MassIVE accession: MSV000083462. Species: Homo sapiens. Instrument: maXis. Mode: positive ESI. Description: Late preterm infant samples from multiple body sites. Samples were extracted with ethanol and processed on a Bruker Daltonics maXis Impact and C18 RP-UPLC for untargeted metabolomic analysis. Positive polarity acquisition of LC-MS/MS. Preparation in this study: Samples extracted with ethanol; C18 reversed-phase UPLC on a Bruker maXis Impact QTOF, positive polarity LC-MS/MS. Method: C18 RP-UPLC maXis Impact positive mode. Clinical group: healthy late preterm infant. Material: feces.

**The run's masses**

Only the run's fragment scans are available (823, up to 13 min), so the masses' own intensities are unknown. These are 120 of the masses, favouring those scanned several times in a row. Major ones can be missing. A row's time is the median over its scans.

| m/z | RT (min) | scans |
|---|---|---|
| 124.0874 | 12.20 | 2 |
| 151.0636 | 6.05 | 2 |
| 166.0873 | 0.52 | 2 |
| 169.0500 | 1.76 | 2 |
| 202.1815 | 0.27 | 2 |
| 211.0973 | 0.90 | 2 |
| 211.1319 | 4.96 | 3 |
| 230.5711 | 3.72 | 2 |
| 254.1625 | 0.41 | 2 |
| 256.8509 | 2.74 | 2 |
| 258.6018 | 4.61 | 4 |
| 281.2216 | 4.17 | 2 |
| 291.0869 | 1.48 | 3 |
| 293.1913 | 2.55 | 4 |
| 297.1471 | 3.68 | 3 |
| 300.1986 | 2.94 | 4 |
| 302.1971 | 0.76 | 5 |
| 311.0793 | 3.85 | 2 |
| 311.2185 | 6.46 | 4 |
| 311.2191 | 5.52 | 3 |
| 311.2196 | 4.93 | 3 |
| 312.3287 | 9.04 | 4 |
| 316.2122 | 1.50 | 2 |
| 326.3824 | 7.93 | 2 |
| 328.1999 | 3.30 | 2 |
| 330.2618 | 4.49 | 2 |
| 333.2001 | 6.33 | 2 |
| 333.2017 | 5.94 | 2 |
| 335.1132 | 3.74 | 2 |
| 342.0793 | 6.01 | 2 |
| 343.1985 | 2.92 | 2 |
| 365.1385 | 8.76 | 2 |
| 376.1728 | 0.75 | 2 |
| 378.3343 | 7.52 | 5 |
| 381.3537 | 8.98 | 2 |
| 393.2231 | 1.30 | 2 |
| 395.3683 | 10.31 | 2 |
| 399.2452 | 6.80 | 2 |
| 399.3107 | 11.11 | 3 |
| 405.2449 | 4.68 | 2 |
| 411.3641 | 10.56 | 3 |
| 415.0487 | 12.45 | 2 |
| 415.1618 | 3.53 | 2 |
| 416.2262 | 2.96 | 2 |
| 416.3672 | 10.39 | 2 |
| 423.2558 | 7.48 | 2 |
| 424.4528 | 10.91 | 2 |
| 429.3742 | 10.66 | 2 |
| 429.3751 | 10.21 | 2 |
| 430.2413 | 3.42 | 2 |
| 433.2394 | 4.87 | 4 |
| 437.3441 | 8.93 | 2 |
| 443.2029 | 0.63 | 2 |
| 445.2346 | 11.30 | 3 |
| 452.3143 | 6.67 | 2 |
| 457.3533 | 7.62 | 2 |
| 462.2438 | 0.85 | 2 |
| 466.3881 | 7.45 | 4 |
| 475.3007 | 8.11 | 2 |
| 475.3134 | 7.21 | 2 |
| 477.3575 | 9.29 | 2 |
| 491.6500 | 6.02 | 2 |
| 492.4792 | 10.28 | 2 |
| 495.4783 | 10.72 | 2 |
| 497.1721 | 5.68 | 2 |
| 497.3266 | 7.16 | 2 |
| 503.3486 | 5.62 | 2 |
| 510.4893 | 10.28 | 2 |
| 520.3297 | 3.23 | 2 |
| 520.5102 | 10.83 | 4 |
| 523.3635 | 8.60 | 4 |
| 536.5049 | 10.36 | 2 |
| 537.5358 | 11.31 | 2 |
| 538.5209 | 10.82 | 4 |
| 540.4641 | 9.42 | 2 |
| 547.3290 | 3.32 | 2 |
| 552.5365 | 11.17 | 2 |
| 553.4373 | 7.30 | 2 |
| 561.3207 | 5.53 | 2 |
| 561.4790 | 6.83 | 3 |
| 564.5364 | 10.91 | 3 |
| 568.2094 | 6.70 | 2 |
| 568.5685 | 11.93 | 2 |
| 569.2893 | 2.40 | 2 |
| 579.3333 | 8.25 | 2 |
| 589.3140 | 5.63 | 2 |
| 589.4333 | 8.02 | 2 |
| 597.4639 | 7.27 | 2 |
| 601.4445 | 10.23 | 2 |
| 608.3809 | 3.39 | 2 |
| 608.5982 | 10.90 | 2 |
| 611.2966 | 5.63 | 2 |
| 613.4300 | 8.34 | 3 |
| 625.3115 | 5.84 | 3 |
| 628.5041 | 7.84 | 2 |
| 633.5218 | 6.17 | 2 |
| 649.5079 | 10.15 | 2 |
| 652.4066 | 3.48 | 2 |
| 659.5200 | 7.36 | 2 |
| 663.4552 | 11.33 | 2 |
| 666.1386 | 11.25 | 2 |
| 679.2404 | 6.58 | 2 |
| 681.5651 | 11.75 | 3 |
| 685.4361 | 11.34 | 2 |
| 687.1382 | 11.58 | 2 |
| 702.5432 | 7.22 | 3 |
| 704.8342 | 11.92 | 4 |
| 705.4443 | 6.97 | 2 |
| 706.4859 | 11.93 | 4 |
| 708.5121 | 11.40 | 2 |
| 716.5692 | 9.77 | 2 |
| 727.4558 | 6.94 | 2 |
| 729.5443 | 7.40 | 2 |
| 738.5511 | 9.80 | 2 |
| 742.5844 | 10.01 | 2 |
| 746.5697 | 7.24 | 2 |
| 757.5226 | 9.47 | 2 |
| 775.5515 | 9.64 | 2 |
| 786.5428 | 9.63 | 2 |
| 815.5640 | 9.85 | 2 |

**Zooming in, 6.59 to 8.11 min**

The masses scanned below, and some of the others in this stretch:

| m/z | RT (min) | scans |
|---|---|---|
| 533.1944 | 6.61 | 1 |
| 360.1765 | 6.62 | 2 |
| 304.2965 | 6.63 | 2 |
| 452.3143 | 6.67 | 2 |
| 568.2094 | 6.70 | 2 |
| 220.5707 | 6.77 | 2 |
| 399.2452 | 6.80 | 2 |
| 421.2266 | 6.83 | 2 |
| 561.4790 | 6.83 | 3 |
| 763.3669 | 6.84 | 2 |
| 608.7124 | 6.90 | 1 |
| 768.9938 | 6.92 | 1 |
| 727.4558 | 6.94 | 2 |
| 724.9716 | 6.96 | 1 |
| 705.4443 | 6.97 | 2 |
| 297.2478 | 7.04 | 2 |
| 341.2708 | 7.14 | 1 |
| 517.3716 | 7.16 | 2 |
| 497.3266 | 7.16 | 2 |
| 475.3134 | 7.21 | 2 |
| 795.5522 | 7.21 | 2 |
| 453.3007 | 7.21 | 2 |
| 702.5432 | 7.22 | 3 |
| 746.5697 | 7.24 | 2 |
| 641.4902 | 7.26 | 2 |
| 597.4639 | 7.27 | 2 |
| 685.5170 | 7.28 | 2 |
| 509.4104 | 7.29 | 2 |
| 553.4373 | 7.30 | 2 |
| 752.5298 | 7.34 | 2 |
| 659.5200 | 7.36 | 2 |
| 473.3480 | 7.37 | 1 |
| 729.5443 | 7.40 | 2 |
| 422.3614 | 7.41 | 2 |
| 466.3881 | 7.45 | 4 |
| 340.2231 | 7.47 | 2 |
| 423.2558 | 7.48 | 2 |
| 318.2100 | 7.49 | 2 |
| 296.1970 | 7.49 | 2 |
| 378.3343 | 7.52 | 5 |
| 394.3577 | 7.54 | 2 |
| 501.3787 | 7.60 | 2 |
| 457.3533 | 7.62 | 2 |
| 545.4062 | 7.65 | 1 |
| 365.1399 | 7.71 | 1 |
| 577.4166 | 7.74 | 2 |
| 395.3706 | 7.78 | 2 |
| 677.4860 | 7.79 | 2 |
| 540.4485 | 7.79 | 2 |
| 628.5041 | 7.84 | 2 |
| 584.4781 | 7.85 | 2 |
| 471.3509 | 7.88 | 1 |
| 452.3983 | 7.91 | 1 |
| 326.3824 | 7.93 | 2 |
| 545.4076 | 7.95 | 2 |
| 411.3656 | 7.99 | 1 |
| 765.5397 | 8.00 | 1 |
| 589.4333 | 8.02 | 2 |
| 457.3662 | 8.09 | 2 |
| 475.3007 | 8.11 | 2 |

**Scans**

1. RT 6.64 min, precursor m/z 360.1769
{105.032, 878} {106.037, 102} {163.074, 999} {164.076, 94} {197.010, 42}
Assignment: Tentatively Di(propylene glycol) dibenzoate, CC(COCC(C)OC(=O)c1ccccc1)OC(=O)c1ccccc1 (C20H22O5, [M+NH4]+). Likely class: Benzene and substituted derivatives.
Candidates for C20H22O5 [M+NH4]+, with the chance of each: Di(propylene glycol) dibenzoate, CC(COCC(C)OC(=O)c1ccccc1)OC(=O)c1ccccc1: 0.63; 2-(2-benzoyloxypropoxy)propyl benzoate, CC(COC(=O)c1ccccc1)OCC(C)OC(=O)c1ccccc1: 0.14; 2-(1-benzoyloxypropan-2-yloxy)propyl benzoate, CC(COC(=O)c1ccccc1)OC(C)COC(=O)c1ccccc1: 0.06; 3-(3-benzoyloxypropoxy)propyl benzoate, O=C(OCCCOCCCOC(=O)c1ccccc1)c1ccccc1: 0.04; not listed: 0.13
Assigned peaks: 163.074 C10H11O2+; 105.032 C7H5O+

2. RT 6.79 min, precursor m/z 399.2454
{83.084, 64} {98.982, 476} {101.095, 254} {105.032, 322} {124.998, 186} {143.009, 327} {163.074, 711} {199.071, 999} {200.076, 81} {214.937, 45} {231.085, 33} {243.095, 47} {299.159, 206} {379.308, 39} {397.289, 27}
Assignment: [M+H]+ of C18H39O7P, probably Tri(butoxyethyl)phosphate, CCCCOCCOP(=O)(OCCOCCCC)OCCOCCCC. Likely class: Organic phosphoric acids and derivatives.
Candidates for C18H39O7P [M+H]+, with the chance of each: Tri(butoxyethyl)phosphate, CCCCOCCOP(=O)(OCCOCCCC)OCCOCCCC: 0.77; tris[1-(2-methylpropoxy)ethyl] phosphate, CC(C)COC(C)OP(=O)(OC(C)OCC(C)C)OC(C)OCC(C)C: 0.04; tris[2-(2-methylpropoxy)ethyl] phosphate, CC(C)COCCOP(=O)(OCCOCC(C)C)OCCOCC(C)C: 0.04; not listed: 0.15
Assigned peaks: 299.159 C12H28O6P+ (piece *OP(=O)(OCCOCCCC)OCCOCCCC); 199.071 C6H16O5P+; 163.074 C10H11O2+; 143.009 C2H8O5P+; 105.032 C7H5O+; 101.095 C6H13O+ (piece *CCOCCCC)

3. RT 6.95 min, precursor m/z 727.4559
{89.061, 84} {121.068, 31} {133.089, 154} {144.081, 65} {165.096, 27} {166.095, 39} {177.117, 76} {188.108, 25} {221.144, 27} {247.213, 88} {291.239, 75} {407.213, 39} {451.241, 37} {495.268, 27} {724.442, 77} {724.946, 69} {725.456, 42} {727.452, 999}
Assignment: Ion formula probably C37H68NaO12+. This ion alone may not settle the call.

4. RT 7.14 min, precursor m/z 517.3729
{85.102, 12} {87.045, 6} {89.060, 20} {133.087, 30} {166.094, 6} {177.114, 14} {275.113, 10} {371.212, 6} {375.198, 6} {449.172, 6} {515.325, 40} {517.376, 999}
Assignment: Ion formula probably C26H54NaO8+. This ion alone may not settle the call.

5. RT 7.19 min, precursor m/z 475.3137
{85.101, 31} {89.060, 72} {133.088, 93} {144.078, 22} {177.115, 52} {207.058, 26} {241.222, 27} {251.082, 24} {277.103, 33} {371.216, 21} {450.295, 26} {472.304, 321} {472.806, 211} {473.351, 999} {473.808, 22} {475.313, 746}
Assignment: Ion formula probably C27H43N2O5+. The call may need more than this one scan. Much of the strong signal is not assigned to this ion.

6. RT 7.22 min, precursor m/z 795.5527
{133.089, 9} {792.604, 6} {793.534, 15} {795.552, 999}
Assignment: Ion formula probably C39H80NaO14+. This ion alone may not settle the call.

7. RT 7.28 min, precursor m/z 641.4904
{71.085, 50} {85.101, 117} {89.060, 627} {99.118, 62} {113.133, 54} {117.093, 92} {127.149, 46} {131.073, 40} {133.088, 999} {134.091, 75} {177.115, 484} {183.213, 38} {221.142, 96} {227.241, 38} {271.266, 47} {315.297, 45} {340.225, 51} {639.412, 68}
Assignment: Ion formula probably C33H69O11+. A better scan would help confirm this.
Candidates for C33H68O11 [M+H]+, with the chance of each: C13-Alcohol-10-ethoxylate, CCCCCCCCCCCCCOCCOCCOCCOCCOCCOCCOCCOCCOCCOCCO: 0.21; not listed: 0.79
Assigned peaks: 133.088 C6H13O3+; 127.149 C9H19+; 117.093 C6H13O2+; 113.133 C8H17+; 99.118 C7H15+; 89.060 C4H9O2+; 85.101 C6H13+; 71.085 C5H11+

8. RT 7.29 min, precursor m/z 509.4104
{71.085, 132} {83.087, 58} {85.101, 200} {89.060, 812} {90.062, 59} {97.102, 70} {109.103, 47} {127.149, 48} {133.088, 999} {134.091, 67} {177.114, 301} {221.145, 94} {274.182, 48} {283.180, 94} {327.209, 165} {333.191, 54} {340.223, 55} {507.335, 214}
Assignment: Ion formula probably C27H57O8+.
Candidates for C27H56O8 [M+H]+, with the chance of each: CCCCCCCCCCCCCOCCOCCOCCOCCOCCOCCOCCO: 0.21; CC(C)CCCCCCCCCCOCCOCCOCCOCCOCCOCCOCCO: 0.04; not listed: 0.75
Assigned peaks: 127.149 C9H19+; 109.103 C8H13+; 97.102 C7H13+; 85.101 C6H13+; 83.087 C6H11+; 71.085 C5H11+

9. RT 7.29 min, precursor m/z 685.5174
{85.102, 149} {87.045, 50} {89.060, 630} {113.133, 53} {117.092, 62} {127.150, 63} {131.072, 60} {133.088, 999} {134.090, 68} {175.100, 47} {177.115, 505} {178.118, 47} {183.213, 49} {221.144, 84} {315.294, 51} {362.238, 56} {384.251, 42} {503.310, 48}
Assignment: The ion is C35H73O12+. Much of the strong signal is not assigned to this ion.

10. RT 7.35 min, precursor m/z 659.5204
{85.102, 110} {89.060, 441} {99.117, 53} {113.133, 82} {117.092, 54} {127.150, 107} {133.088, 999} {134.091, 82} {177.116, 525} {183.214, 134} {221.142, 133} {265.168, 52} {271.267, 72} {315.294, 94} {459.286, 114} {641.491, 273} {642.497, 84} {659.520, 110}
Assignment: Ion formula probably C39H72NaO6+.
Assigned peaks: 659.520 C39H72NaO6+ (precursor); 127.150 C9H19+; 117.092 C6H13O2+; 113.133 C8H17+; 99.117 C7H15+; 85.102 C6H13+

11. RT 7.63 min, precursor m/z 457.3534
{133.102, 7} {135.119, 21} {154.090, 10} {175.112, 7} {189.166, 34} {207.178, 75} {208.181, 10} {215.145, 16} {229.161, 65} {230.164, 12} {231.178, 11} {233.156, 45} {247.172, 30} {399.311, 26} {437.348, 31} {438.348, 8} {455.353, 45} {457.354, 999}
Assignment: Ion formula probably C24H50NaO6+. This ion alone may not settle the call.

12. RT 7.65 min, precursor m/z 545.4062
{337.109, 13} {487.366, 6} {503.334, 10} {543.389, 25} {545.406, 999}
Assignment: Ion formula probably C28H58NaO8+. This ion alone may not settle the call.

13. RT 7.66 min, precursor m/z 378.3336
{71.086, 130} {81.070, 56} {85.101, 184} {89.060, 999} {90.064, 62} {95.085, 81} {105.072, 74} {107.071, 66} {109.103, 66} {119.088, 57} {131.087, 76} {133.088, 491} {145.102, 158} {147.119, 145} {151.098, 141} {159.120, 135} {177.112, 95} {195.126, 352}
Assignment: Ion formula probably C22H45NNaO2+. This ion alone may not settle the call.

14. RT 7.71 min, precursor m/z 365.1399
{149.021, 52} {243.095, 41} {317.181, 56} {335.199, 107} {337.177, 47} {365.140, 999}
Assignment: Ion formula probably C20H22NaO5+. A better scan would help confirm this.

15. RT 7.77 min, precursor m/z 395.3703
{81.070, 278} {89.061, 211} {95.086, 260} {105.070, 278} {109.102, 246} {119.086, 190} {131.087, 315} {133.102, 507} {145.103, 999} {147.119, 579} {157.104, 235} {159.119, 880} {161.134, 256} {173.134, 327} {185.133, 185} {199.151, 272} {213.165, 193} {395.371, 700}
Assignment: Ion formula probably C29H47+. A better scan would help confirm this.
Assigned peaks: 395.371 C29H47+ (precursor); 213.165 C16H21+; 185.133 C14H17+; 173.134 C13H17+; 161.134 C12H17+; 145.103 C11H13+; 133.102 C10H13+; 131.087 C10H11+; 119.086 C9H11+; 109.102 C8H13+; 105.070 C8H9+; 95.086 C7H11+; 81.070 C6H9+

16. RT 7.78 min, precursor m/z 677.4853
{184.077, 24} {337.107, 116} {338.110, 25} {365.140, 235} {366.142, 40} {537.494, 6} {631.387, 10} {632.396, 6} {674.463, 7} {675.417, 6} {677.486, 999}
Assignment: Ion formula probably C34H70NaO11+. This ion alone may not settle the call.

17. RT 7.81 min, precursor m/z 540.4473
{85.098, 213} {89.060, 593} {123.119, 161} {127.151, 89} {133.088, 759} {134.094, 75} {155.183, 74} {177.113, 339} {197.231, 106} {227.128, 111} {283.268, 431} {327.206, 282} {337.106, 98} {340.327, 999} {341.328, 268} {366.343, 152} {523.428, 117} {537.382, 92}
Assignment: Ion formula probably C28H62NO8+. A better scan would help confirm this.

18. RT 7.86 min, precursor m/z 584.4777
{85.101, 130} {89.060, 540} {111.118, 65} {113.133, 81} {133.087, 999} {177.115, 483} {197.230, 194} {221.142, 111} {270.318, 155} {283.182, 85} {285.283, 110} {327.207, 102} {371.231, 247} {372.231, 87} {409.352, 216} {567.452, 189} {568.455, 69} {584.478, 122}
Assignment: Ion formula probably C30H66NO9+. A better scan would help confirm this.
Assigned peaks: 584.478 C30H66NO9+ (precursor); 567.452 C30H63O9+; 371.231 C16H35O9+; 270.318 C18H40N+; 133.087 C6H13O3+; 113.133 C8H17+; 111.118 C8H15+; 89.060 C4H9O2+; 85.101 C6H13+

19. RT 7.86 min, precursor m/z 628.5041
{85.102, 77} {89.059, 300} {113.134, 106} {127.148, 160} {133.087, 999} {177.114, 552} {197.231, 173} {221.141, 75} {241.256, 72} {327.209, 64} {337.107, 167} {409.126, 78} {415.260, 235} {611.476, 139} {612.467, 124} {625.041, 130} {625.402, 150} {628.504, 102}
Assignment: Ion formula probably C32H70NO10+. A better scan would help confirm this.
Candidates for C32H66O10 [M+NH4]+, with the chance of each: CCCCCCCCCCCCCCOCCOCCOCCOCCOCCOCCOCCOCCOCCO: 0.30; CCCCCCCCOCCOCCOCCOCCOCCOCCOCCOCCOCCOCCCCCC: 0.04; CCCCCCCOCCOCCOCCOCCOCCOCCOCCOCCOCCOCCCCCCC: 0.03; not listed: 0.63
Assigned peaks: 628.504 C32H70NO10+ (precursor); 612.467 C31H66NO10+; 611.476 C32H67O10+; 177.114 C8H17O4+; 133.087 C6H13O3+; 127.148 C9H19+; 113.134 C8H17+; 89.059 C4H9O2+; 85.102 C6H13+

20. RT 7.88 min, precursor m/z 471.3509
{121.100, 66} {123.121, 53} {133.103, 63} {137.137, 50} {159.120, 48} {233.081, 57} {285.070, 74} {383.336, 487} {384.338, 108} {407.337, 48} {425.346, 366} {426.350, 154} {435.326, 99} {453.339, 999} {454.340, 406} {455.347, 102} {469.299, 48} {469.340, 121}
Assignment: Ion C30H47O4+, likely [M+H]+ of C30H46O4; structure open.
Candidates for C30H46O4 [M+H]+, with the chance of each: CC1(C)CCC2(C)CCC3(C)C(=CC4OC(=O)CC5(C)C(C(C)(C)C(=O)O)CCC3(C)C45)C2C1: 0.10; enoxolone, CC1(C(=O)O)CCC2(C)CCC3(C)C(=CC(=O)C4C5(C)CCC(O)C(C)(C)C5CCC43C)C2C1: 0.04; not listed: 0.86
Assigned peaks: 453.339 C30H45O3+; 435.326 C30H43O2+; 425.346 C29H45O2+; 233.081 C13H13O4+; 121.100 C9H13+

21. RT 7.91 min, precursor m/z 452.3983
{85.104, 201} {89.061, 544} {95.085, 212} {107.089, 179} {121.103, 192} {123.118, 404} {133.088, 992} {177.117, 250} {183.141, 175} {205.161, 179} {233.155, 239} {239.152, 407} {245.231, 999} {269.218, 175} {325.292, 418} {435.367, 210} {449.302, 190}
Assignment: Ion formula probably C24H54NO6+. A better scan would help confirm this.

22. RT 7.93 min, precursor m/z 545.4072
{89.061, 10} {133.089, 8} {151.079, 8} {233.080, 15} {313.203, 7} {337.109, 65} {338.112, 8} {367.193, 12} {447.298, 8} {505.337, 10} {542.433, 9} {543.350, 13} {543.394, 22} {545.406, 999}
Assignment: Ion formula probably C28H58NaO8+. This ion alone may not settle the call.

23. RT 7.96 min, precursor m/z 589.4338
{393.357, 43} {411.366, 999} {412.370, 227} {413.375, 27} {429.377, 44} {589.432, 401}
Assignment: Ion formula probably C30H62NaO9+. This ion alone may not settle the call.

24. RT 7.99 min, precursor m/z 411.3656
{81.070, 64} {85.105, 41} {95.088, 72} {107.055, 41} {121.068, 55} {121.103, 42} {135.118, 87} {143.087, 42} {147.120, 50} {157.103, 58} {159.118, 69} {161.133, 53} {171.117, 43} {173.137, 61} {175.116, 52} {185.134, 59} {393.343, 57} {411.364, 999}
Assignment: Ion formula probably C29H47O+. A better scan would help confirm this.

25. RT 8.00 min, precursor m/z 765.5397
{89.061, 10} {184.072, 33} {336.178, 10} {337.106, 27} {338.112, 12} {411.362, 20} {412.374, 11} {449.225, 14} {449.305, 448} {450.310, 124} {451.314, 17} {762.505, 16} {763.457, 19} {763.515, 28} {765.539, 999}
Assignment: Ion formula probably C42H79NaO8P+. This ion alone may not settle the call.

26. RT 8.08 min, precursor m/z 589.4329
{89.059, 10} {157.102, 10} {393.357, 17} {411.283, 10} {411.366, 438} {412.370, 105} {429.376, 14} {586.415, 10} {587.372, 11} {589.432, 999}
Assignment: Ion formula probably C30H62NaO9+. This ion alone may not settle the call.

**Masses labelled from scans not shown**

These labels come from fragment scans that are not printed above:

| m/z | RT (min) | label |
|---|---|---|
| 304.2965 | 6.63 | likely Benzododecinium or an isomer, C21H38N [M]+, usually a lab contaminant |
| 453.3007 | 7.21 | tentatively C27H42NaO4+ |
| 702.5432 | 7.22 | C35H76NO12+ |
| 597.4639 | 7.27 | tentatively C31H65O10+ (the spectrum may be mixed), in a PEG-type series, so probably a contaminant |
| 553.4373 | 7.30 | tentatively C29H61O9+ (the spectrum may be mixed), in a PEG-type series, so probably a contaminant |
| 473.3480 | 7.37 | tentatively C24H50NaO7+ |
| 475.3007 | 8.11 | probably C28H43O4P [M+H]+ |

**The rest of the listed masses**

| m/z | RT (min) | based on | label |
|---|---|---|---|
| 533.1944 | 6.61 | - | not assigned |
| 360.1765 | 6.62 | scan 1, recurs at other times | tentatively Di(propylene glycol) dibenzoate, C20H22O5 [M+NH4]+, usually a lab contaminant (perhaps background, or a peak's tail) |
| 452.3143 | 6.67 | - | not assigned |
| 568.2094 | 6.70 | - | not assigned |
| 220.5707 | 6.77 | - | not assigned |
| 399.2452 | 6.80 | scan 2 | likely Tri(butoxyethyl)phosphate, C18H39O7P [M+H]+, usually a lab contaminant |
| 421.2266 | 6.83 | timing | probably [M+Na]+ of the molecule that gives 399.2452 (likely Tri(butoxyethyl)phosphate), usually a lab contaminant |
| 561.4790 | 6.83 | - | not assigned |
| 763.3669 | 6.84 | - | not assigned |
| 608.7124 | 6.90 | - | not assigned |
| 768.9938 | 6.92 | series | likely a PEG-type polymer or detergent, in a series 44.026 Da apart in neutral mass |
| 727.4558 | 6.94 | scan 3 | tentatively C37H68NaO12+ |
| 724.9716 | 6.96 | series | likely a PEG-type polymer or detergent, in a series 44.026 Da apart in neutral mass |
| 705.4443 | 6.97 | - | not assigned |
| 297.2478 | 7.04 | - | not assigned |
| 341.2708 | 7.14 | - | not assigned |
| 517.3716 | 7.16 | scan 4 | tentatively C26H54NaO8+ |
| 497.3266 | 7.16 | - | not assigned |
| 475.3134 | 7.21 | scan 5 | tentatively C27H43N2O5+ (the spectrum may be mixed) |
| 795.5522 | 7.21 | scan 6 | tentatively C39H80NaO14+ |
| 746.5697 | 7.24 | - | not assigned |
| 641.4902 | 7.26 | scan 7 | tentatively C33H69O11+, in a PEG-type series, so probably a contaminant |
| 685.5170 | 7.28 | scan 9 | probably C35H73O12+ (the spectrum may be mixed), in a PEG-type series, so probably a contaminant |
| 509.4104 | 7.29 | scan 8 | tentatively C27H57O8+, in a PEG-type series, so probably a contaminant |
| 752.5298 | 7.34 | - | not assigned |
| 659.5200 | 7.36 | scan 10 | tentatively C39H72NaO6+ |
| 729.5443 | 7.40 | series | likely a PEG-type polymer or detergent, in a series 44.026 Da apart in neutral mass |
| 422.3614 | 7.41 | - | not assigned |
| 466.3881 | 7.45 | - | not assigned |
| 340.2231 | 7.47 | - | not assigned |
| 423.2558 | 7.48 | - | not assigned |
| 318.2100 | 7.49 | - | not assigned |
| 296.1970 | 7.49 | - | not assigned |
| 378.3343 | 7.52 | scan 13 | tentatively C22H45NNaO2+ |
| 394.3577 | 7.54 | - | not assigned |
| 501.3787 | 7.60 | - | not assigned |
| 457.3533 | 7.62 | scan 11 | tentatively C24H50NaO6+ |
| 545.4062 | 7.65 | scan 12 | tentatively C28H58NaO8+ |
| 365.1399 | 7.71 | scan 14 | tentatively C20H22NaO5+ |
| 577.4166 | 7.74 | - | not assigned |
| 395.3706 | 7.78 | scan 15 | tentatively C29H47+ |
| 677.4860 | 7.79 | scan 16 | tentatively C34H70NaO11+ |
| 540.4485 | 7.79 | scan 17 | tentatively C28H62NO8+, in a PEG-type series, so probably a contaminant |
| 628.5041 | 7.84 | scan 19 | tentatively C32H70NO10+, in a PEG-type series, so probably a contaminant |
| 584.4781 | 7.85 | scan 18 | tentatively C30H66NO9+, in a PEG-type series, so probably a contaminant |
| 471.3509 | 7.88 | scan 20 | probably C30H46O4 [M+H]+ |
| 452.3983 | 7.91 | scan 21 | tentatively C24H54NO6+, in a PEG-type series, so probably a contaminant |
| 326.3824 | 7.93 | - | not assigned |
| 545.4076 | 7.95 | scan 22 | tentatively C28H58NaO8+ |
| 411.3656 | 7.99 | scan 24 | tentatively C29H47O+ |
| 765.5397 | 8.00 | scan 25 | tentatively C42H79NaO8P+ |
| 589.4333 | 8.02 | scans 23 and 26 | tentatively C30H62NaO9+ |
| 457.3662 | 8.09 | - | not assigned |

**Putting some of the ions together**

- At 6.80 min, 2 masses probably come from one molecule, likely Tri(butoxyethyl)phosphate (C18H39O7P), usually a lab contaminant: 399.2452 [M+H]+ and 421.2266 [M+Na]+.